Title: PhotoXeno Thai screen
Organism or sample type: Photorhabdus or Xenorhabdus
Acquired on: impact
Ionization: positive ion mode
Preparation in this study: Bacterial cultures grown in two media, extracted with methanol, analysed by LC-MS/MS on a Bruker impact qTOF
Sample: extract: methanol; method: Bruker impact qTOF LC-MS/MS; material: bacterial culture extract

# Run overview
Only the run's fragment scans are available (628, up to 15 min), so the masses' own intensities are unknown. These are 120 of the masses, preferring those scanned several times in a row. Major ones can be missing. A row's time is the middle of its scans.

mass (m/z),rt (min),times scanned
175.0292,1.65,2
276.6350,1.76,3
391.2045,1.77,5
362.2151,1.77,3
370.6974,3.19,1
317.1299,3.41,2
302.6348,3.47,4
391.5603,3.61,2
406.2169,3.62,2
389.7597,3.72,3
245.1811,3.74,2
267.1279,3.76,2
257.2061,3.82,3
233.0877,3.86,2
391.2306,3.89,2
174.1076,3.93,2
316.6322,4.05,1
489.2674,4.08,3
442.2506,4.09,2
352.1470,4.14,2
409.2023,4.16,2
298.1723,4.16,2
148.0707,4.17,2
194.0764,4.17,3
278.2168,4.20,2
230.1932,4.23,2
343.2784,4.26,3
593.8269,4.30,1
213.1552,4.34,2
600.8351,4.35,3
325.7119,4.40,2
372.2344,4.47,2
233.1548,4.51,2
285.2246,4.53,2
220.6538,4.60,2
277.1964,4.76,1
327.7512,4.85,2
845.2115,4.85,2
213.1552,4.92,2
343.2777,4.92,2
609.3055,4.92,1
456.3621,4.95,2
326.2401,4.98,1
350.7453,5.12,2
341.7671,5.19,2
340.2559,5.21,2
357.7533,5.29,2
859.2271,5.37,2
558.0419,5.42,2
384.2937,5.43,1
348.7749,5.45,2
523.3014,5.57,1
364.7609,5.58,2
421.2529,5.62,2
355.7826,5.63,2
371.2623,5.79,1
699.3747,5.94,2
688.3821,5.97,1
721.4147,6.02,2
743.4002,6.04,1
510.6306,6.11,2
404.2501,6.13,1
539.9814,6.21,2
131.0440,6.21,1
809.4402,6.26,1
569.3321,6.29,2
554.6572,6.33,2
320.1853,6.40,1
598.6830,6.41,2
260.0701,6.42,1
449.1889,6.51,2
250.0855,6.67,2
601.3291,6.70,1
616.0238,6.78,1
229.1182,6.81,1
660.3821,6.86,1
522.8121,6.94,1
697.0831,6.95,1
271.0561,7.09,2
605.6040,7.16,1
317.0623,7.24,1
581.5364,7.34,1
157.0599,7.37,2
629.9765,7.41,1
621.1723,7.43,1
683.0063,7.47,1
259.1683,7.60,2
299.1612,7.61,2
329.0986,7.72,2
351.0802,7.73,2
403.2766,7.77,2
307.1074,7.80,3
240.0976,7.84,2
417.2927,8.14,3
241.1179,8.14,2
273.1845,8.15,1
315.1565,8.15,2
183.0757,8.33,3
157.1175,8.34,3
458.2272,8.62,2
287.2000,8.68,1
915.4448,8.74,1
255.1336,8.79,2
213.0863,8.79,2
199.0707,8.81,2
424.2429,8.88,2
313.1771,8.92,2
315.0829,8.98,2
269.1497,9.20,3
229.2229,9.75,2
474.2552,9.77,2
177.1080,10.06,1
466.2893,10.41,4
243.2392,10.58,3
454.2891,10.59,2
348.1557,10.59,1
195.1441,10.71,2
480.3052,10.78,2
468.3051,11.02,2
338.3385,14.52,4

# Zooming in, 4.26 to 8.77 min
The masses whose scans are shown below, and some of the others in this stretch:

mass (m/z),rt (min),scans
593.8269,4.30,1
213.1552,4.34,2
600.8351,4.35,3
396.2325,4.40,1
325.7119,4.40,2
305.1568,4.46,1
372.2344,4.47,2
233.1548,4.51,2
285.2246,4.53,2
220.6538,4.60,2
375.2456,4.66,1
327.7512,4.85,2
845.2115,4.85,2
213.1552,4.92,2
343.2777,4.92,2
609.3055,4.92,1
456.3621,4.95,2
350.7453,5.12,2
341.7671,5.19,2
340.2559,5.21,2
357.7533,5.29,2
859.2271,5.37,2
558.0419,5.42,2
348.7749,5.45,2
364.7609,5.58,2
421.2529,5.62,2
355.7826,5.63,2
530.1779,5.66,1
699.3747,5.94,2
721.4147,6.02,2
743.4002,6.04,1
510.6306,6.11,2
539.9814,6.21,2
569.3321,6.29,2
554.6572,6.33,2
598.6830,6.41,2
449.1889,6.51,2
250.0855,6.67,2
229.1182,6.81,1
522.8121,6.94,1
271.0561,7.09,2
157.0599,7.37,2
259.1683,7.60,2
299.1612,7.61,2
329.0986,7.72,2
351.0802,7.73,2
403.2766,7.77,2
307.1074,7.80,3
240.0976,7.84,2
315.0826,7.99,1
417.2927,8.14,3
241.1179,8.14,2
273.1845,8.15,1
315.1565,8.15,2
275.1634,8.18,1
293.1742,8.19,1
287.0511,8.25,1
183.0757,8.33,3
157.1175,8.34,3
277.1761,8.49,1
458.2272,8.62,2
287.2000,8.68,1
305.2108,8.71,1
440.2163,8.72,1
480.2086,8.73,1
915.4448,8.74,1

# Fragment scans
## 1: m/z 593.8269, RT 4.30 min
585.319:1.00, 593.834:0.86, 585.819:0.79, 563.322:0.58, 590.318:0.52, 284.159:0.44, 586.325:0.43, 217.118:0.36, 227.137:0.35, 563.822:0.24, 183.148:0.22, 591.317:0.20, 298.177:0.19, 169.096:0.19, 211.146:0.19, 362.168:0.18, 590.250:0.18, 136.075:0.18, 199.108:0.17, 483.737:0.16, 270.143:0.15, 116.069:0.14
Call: Neutral losses: CH2O to 563.822. Low-mass fragments fit 116.069 C5H10NO2+.

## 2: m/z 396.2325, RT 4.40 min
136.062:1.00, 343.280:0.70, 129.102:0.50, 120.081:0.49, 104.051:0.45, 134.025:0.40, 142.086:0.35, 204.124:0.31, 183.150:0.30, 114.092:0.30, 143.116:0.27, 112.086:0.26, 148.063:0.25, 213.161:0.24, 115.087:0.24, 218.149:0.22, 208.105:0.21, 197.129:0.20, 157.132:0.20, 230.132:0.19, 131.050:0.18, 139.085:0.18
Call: Low-mass fragments fit 115.087 C5H11N2O+.

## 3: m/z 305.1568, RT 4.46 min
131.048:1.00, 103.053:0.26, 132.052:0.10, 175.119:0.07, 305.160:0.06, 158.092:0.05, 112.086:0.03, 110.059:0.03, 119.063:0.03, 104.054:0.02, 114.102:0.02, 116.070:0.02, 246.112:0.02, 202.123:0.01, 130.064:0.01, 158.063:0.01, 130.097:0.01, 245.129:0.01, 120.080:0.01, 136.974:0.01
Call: [M+H]+ of C15H20N4O3; best candidate, uncertain: N=C(N)NCCCC(NC(=O)C=Cc1ccccc1)C(=O)O. Confidence 0.62. Class: Carboxylic acids and derivatives.
Assigned peaks:
  103.053 C8H7+
  131.048 C9H7O+ (C6H14N4O2 lost)
  158.092 C6H12N3O2+ (C9H9NO lost)
  175.119 C6H15N4O2+ (C9H6O lost)
  305.160 precursor
Possible structures for C15H20N4O3 [M+H]+ (probability):
  0.62 N=C(N)NCCCC(NC(=O)C=Cc1ccccc1)C(=O)O
  0.38 none of these

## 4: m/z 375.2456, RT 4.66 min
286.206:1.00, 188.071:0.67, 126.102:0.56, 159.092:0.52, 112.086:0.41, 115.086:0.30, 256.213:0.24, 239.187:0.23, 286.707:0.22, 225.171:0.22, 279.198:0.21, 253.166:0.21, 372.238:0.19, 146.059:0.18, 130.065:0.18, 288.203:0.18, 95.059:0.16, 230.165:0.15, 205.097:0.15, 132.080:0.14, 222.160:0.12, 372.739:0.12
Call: Low-mass fragments fit 115.086 C5H11N2O+.

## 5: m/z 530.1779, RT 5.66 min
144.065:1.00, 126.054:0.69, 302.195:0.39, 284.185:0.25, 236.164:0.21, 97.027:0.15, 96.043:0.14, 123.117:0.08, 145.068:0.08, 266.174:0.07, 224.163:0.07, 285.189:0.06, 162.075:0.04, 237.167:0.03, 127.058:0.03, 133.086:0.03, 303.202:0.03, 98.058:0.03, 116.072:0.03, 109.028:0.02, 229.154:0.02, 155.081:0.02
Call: Ranked ion formulas (unconfirmed): C27H32NO8S+, score 0.11.

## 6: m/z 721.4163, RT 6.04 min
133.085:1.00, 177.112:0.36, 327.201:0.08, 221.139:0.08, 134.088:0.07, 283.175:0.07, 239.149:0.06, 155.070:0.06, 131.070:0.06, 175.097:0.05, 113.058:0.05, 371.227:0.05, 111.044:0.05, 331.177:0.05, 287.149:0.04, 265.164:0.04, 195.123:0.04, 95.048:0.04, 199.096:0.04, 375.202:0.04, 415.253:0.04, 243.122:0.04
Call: Ranked ion formulas (unconfirmed): C32H65O17+, score 0.14.

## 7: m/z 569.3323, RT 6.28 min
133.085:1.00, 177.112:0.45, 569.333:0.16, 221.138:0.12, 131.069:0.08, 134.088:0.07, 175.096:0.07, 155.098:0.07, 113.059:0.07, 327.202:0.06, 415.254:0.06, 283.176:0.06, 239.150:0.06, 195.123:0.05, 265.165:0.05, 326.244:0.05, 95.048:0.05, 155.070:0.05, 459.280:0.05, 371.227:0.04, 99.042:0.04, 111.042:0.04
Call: Tentative composition C31H45N4O6+. This ion alone may not settle the call. Confidence 0.51.
Assigned peaks:
  95.048 C6H7O+
  113.059 C6H9O2+
  131.069 C6H11O3+
  155.070 C8H11O3+
  459.280 C26H39N2O5+ (C5H6N2O lost)
  569.333 precursor

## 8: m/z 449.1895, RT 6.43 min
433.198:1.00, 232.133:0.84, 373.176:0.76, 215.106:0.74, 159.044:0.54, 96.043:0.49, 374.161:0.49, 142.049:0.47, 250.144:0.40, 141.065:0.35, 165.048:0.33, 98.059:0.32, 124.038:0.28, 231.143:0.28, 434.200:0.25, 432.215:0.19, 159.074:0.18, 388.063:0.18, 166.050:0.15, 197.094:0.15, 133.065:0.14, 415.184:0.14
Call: Tentative composition C22H29N2O8+. Confidence 0.83.
Assigned peaks:
  96.043 C5H6NO+
  98.059 C5H8NO+
  124.038 C6H6NO2+
  133.065 C9H9O+
  141.065 C6H9N2O2+
  142.049 C6H8NO3+
  159.044 C10H7O2+
  159.074 C6H11N2O3+
  165.048 C4H9N2O5+
  197.094 C14H13O+
  215.106 C14H15O2+
  232.133 C14H18NO2+
  250.144 C14H20NO3+ (C8H9NO5 lost)
  373.176 C20H25N2O5+ (C2H4O3 lost)
  374.161 C20H24NO6+ (C2H5NO2 lost)

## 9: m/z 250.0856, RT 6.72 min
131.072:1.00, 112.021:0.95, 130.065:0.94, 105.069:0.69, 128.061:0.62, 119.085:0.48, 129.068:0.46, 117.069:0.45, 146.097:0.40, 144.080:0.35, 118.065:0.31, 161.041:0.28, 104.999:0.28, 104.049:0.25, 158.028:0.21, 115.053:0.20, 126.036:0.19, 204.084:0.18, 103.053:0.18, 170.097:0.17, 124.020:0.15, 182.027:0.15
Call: C13H16NO2S+; most likely C13H15NO2S as [M+H]+. No structure assigned. This scan alone may not settle the call. Confidence 0.70.
Assigned peaks:
  103.053 C8H7+ (C5H9NO2S lost)
  104.049 C7H6N+ (C6H10O2S lost)
  104.999 C3H5O2S+ (C10H11N lost)
  105.069 C8H9+ (C5H7NO2S lost)
  112.021 C5H6NS+ (C8H10O2 lost)
  115.053 C9H7+ (C4H9NO2S lost)
  117.069 C9H9+ (C4H7NO2S lost)
  118.065 C8H8N+ (C5H8O2S lost)
  119.085 C9H11+ (C4H5NO2S lost)
  124.020 C6H6NS+ (C7H10O2 lost)
  126.036 C6H8NS+ (C7H8O2 lost)
  129.068 C10H9+ (C3H7NO2S lost)
  130.065 C9H8N+ (C4H8O2S lost)
  144.080 C10H10N+ (C3H6O2S lost)
  146.097 C10H12N+ (C3H4O2S lost)
  158.028 C6H8NO2S+ (C7H8 lost)
  161.041 C10H9S+ (C3H7NO2 lost)
  182.027 C8H8NO2S+ (C5H8 lost)
  204.084 C12H14NS+ (CH2O2 lost)

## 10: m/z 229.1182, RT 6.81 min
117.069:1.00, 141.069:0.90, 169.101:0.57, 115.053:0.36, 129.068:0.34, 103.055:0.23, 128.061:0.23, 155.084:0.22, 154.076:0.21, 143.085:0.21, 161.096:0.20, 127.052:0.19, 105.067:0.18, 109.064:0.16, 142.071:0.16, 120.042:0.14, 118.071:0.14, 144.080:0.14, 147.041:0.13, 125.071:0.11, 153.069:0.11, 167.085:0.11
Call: Ion formula C15H17O2+; adduct and structure open. This scan alone may not settle the call. Confidence 0.95.
Assigned peaks:
  103.055 C8H7+ (C7H10O2 lost)
  109.064 C7H9O+ (C8H8O lost)
  115.053 C9H7+ (C6H10O2 lost)
  117.069 C9H9+ (C6H8O2 lost)
  127.052 C10H7+ (C5H10O2 lost)
  129.068 C10H9+ (C5H8O2 lost)
  141.069 C11H9+ (C4H8O2 lost)
  143.085 C11H11+ (C4H6O2 lost)
  153.069 C12H9+ (C3H8O2 lost)
  155.084 C12H11+ (C3H6O2 lost)
  161.096 C11H13O+ (C4H4O lost)
  167.085 C13H11+ (C2H6O2 lost)
  169.101 C13H13+ (C2H4O2 lost)
Possible structures for C15H16O2 [M+H]+ (probability):
  0.07 O=C1C=CCC(CC=CCc2ccccc2)O1 (in silico)
  0.03 1-(furan-2-yl)-5-phenylpentan-1-one, O=C(CCCCc1ccccc1)c1ccco1
  0.90 none of these

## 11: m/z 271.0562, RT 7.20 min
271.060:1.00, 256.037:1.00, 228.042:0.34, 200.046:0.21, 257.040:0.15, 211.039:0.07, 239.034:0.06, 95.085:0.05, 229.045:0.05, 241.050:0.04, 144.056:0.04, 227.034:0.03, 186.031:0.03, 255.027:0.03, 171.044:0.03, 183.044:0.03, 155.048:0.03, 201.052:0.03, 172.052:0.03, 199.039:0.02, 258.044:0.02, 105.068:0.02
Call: Ranked ion formulas (unconfirmed): C15H11O5+, score 0.30.

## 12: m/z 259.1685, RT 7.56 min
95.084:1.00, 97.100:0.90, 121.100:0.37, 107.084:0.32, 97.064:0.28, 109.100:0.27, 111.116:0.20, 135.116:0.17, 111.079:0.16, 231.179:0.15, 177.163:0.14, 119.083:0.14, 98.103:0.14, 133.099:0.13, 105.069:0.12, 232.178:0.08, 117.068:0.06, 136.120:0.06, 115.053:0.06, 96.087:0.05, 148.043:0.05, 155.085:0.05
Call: Tentative composition C17H23O2+. This scan alone may not settle the call. Confidence 0.64.
Assigned peaks:
  95.084 C7H11+ (C10H12O2 lost)
  97.064 C6H9O+ (C11H14O lost)
  97.100 C7H13+ (C10H10O2 lost)
  105.069 C8H9+ (C9H14O2 lost)
  107.084 C8H11+ (C9H12O2 lost)
  109.100 C8H13+ (C9H10O2 lost)
  111.079 C7H11O+ (C10H12O lost)
  111.116 C8H15+ (C9H8O2 lost)
  115.053 C9H7+ (C8H16O2 lost)
  117.068 C9H9+ (C8H14O2 lost)
  121.100 C9H13+ (C8H10O2 lost)
  133.099 C10H13+ (C7H10O2 lost)
  135.116 C10H15+ (C7H8O2 lost)
  155.085 C12H11+ (C5H12O2 lost)
  177.163 C13H21+ (C4H2O2 lost)
Possible structures for C17H22O2 [M+H]+ (probability):
  0.18 3,7-dimethylocta-1,6-dien-3-yl benzoate, C=CC(C)(CCC=C(C)C)OC(=O)c1ccccc1
  0.82 none of these

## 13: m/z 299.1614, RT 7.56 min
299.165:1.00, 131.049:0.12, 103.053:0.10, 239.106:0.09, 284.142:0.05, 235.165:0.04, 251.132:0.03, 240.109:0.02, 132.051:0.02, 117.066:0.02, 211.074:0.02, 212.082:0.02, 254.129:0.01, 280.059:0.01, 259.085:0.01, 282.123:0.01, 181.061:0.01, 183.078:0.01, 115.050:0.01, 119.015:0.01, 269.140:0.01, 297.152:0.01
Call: C19H23O3+; most likely C19H22O3 as [M+H]+. No structure assigned. Confidence 0.74.
Assigned peaks:
  103.053 C8H7+ (C11H16O3 lost)
  131.049 C9H7O+ (C10H16O2 lost)
  183.078 C13H11O+ (C6H12O2 lost)
  211.074 C14H11O2+ (C5H12O lost)
  239.106 C16H15O2+ (C3H8O lost)
  299.165 precursor
Possible structures for C19H22O3 [M+H]+ (probability):
  0.14 CC12CCC(C(OC(=O)C=Cc3ccccc3)C1=O)C2(C)C
  0.07 CC12CC(OC(=O)C=Cc3ccccc3)C(C1)C(C)(C)C2=O
  0.03 CC1=CC(O)C(C(=O)C=Cc2ccccc2)C(C)(C)CC1=O
  0.76 none of these

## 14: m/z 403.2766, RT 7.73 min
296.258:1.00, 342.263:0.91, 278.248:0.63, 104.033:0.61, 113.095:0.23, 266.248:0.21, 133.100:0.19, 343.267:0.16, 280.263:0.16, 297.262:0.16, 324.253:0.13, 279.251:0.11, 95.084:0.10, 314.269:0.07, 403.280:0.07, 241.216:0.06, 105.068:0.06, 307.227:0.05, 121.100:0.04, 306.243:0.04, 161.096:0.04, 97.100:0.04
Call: Low-mass fragments fit 104.033 C3H6NO3+. Ranked ion formulas (unconfirmed): C20H39N2O6+, score 0.19.

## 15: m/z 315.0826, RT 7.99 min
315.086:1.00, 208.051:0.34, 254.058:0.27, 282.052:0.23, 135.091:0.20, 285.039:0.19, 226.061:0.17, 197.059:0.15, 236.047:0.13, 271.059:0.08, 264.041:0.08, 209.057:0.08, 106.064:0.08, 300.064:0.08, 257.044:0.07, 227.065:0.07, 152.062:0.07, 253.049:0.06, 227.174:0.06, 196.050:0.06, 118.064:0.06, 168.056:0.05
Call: C17H15O6+ fits the precursor's mass; [M+H]+ of C17H14O6. Structure not assigned.
Assigned peaks:
  197.059 C13H9O2+ (C4H6O4 lost)
  253.049 C15H9O4+ (C2H6O2 lost)
  257.044 C14H9O5+ (C3H6O lost)
  271.059 C15H11O5+ (C2H4O lost)
  285.039 C15H9O6+ (C2H6 lost)
  315.086 precursor

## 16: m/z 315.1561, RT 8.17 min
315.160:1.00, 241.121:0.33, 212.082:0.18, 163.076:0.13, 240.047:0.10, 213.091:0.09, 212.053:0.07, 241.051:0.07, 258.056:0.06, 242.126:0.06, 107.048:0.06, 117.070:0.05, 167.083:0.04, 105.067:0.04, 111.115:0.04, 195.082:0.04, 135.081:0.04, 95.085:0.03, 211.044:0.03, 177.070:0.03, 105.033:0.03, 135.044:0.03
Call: Tentative composition C19H23O4+. This scan alone may not settle the call. Confidence 0.81.
Assigned peaks:
  95.085 C7H11+
  105.033 C7H5O+
  105.067 C8H9+
  107.048 C7H7O+
  111.115 C8H15+
  117.070 C9H9+ (C10H14O4 lost)
  135.044 C8H7O2+ (C11H16O2 lost)
  135.081 C9H11O+ (C10H12O3 lost)
  163.076 C10H11O2+ (C9H12O2 lost)
  167.083 C13H11+ (C6H12O4 lost)
  195.082 C14H11O+ (C5H12O3 lost)
  213.091 C14H13O2+ (C5H10O2 lost)
  241.121 C16H17O2+ (C3H6O2 lost)
  315.160 precursor

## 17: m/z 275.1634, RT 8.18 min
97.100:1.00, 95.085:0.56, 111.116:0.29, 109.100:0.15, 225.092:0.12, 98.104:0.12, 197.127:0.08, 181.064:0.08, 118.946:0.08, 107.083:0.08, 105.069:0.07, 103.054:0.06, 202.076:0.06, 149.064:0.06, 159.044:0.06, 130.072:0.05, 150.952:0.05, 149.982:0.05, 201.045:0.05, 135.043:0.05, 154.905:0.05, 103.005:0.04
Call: Tentative composition C17H23O3+. Confidence 0.51.
Assigned peaks:
  95.085 C7H11+ (C10H12O3 lost)
  97.100 C7H13+ (C10H10O3 lost)
  103.054 C8H7+ (C9H16O3 lost)
  105.069 C8H9+ (C9H14O3 lost)
  107.083 C8H11+ (C9H12O3 lost)
  109.100 C8H13+ (C9H10O3 lost)
  111.116 C8H15+ (C9H8O3 lost)
  135.043 C8H7O2+ (C9H16O lost)
  159.044 C10H7O2+ (C7H16O lost)

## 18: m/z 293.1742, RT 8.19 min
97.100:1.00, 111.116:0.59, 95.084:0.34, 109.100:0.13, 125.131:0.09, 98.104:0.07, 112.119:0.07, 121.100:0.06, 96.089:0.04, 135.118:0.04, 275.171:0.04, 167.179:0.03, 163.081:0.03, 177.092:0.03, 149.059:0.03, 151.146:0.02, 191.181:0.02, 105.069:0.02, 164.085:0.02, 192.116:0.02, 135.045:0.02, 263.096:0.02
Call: Ranked ion formulas (unconfirmed): C17H25O4+, score 0.61; C14H29O4S+, score 0.15. The first would be C17H24O4 as [M+H]+. Assuming C17H25O4+: assigned product ions: 125.131 C9H17+, 121.100 C9H13+, 111.116 C8H15+, 109.100 C8H13+, 97.100 C7H13+, 95.084 C7H11+.

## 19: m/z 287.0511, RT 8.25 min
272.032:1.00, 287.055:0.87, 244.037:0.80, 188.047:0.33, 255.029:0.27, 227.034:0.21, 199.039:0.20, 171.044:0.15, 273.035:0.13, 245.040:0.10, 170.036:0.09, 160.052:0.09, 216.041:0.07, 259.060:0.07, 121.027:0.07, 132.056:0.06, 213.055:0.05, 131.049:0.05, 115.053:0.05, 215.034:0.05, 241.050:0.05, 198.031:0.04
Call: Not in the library, but it fragments like 3-Hydroxy-4-methoxyxanthone (COc1c(O)ccc2c(=O)c3ccccc3oc12) offset by +43.9898 = +CO2. So [M+H]+ of C15H10O6. Treat the relationship as a lead only.
Assigned peaks:
  115.053 C9H7+ (C6H4O6 lost)
  171.044 C11H7O2+ (C4H4O4 lost)
  199.039 C12H7O3+ (C3H4O3 lost)
  215.034 C12H7O4+ (C3H4O2 lost)
  227.034 C13H7O4+ (C2H4O2 lost)
  287.055 precursor

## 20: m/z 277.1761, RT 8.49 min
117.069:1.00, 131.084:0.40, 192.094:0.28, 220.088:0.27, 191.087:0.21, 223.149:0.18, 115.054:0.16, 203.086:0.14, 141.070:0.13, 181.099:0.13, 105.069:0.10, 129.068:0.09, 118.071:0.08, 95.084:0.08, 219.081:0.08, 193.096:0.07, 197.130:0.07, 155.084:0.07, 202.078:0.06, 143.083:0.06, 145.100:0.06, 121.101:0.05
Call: Low-mass fragments fit 121.101 C9H13+. Ranked ion formulas (unconfirmed): C17H25O3+, score 0.30.

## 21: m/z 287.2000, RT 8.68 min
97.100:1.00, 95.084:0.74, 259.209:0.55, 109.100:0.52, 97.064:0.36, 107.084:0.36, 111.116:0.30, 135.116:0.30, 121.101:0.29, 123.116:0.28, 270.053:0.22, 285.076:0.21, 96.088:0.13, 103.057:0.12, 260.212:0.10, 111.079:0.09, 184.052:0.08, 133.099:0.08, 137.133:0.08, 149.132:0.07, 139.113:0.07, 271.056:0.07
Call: Low-mass fragments fit 139.113 C9H15O+, 137.133 C10H17+, 111.116 C8H15+, 97.100 C7H13+. Ranked ion formulas (unconfirmed): C16H31O2S+, score 0.31.

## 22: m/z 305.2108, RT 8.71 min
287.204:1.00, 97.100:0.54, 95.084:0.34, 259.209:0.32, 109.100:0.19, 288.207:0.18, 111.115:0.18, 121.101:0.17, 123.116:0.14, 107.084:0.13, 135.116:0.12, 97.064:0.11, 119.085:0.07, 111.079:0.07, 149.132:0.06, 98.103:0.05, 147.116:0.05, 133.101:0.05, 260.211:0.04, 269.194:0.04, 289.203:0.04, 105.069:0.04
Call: Tentative composition C19H29O3+. This scan alone may not settle the call. Confidence 0.79.
Assigned peaks:
  95.084 C7H11+
  97.064 C6H9O+
  97.100 C7H13+
  107.084 C8H11+ (C11H18O3 lost)
  109.100 C8H13+ (C11H16O3 lost)
  111.079 C7H11O+ (C12H18O2 lost)
  111.115 C8H15+ (C11H14O3 lost)
  119.085 C9H11+ (C10H18O3 lost)
  121.101 C9H13+ (C10H16O3 lost)
  123.116 C9H15+ (C10H14O3 lost)
  133.101 C10H13+ (C9H16O3 lost)
  135.116 C10H15+ (C9H14O3 lost)
  147.116 C11H15+ (C8H14O3 lost)
  149.132 C11H17+ (C8H12O3 lost)

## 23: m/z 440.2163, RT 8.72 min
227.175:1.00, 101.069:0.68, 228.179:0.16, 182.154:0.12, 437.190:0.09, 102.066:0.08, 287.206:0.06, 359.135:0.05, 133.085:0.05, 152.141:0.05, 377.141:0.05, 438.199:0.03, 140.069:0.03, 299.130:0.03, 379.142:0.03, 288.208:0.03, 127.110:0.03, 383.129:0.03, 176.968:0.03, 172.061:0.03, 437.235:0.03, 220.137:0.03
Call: Tentative composition C22H35NO6P+. This ion alone may not settle the call. Confidence 0.68.
Assigned peaks:
  152.141 C10H18N+
  182.154 C11H20NO+
  227.175 C17H23+
  359.135 C20H24O4P+

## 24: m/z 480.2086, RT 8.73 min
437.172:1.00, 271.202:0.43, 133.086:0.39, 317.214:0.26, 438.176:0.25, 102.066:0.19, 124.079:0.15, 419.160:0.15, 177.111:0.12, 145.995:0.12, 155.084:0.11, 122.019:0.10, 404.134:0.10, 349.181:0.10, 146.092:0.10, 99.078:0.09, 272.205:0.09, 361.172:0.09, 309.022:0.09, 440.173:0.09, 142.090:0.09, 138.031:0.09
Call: Tentative composition C22H36NNaO7P+. This ion alone may not settle the call. Confidence 0.67.
Assigned peaks:
  99.078 C6H11O+
  122.019 C4H5NNaO2+
  133.086 C6H13O3+
  145.995 C2H6NNaO3P+
  146.092 C8H13NNa+
  177.111 C8H17O4+
  419.160 C20H29NaO6P+ (C2H7NO lost)
  437.172 C20H31NaO7P+ (C2H5N lost)
  440.173 C19H32NNaO7P+ (C3H4 lost)

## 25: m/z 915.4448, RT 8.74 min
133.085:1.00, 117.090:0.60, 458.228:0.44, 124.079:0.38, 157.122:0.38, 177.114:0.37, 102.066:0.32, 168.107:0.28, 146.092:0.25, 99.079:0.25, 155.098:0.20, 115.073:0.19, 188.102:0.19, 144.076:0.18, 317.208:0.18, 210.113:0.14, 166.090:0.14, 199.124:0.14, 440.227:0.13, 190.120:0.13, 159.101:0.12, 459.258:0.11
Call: Tentative composition C44H73N2O14P2+. This ion alone may not settle the call. Confidence 0.66.
Assigned peaks:
  99.079 C6H11O+
  115.073 C6H11O2+
  117.090 C6H13O2+
  133.085 C6H13O3+
  157.122 C9H17O2+
  159.101 C8H15O3+
  190.120 C12H16NO+
  210.113 C11H16NO3+

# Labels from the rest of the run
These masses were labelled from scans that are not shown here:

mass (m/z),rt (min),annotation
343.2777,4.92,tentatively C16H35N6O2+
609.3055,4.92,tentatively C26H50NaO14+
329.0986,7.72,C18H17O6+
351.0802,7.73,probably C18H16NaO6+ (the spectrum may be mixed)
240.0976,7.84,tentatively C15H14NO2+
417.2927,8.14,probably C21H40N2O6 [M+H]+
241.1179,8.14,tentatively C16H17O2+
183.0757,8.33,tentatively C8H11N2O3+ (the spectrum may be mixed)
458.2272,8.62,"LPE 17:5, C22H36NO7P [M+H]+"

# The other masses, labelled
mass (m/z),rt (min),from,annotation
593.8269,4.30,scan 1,unknown
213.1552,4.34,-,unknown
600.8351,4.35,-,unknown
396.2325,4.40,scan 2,unknown
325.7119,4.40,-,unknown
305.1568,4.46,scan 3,"tentatively N=C(N)NCCCC(NC(=O)C=Cc1ccccc1)C(=O)O, C15H20N4O3 [M+H]+"
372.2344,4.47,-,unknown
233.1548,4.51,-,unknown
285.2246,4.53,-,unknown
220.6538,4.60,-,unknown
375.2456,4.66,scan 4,unknown
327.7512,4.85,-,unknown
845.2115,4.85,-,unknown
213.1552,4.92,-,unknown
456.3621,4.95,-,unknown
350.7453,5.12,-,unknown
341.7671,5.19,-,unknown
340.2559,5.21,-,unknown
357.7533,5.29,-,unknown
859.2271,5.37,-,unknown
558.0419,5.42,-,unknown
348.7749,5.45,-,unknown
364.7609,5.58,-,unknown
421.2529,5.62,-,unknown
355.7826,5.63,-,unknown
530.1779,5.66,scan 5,unknown
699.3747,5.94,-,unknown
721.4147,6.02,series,"probably an ethoxylated polymer, one of a series with steps of C2H4O"
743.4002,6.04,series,"probably an ethoxylated polymer, one of a series with steps of C2H4O"
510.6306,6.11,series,"probably an ethoxylated polymer, one of a series with steps of C2H4O"
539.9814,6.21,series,"probably an ethoxylated polymer, one of a series with steps of C2H4O"
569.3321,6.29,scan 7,tentatively C31H45N4O6+
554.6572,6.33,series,"probably an ethoxylated polymer, one of a series with steps of C2H4O"
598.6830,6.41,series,"probably an ethoxylated polymer, one of a series with steps of C2H4O"
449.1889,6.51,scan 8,tentatively C22H29N2O8+
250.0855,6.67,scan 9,probably C13H15NO2S [M+H]+
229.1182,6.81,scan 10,probably C15H17O2+
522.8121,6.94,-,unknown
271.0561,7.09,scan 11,unknown
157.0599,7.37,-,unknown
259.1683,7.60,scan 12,tentatively C17H23O2+
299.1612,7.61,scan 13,probably C19H22O3 [M+H]+
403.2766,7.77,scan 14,unknown
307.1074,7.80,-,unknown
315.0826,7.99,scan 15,probably C17H14O6 [M+H]+
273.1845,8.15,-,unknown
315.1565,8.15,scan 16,tentatively C19H23O4+
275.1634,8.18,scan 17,tentatively C17H23O3+
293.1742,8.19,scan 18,unknown
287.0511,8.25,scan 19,probably C15H10O6 [M+H]+
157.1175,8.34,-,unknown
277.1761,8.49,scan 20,unknown
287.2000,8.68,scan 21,unknown
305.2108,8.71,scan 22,tentatively C19H29O3+
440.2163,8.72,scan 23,tentatively C22H35NO6P+
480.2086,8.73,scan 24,tentatively C22H36NNaO7P+
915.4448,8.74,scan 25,tentatively C44H73N2O14P2+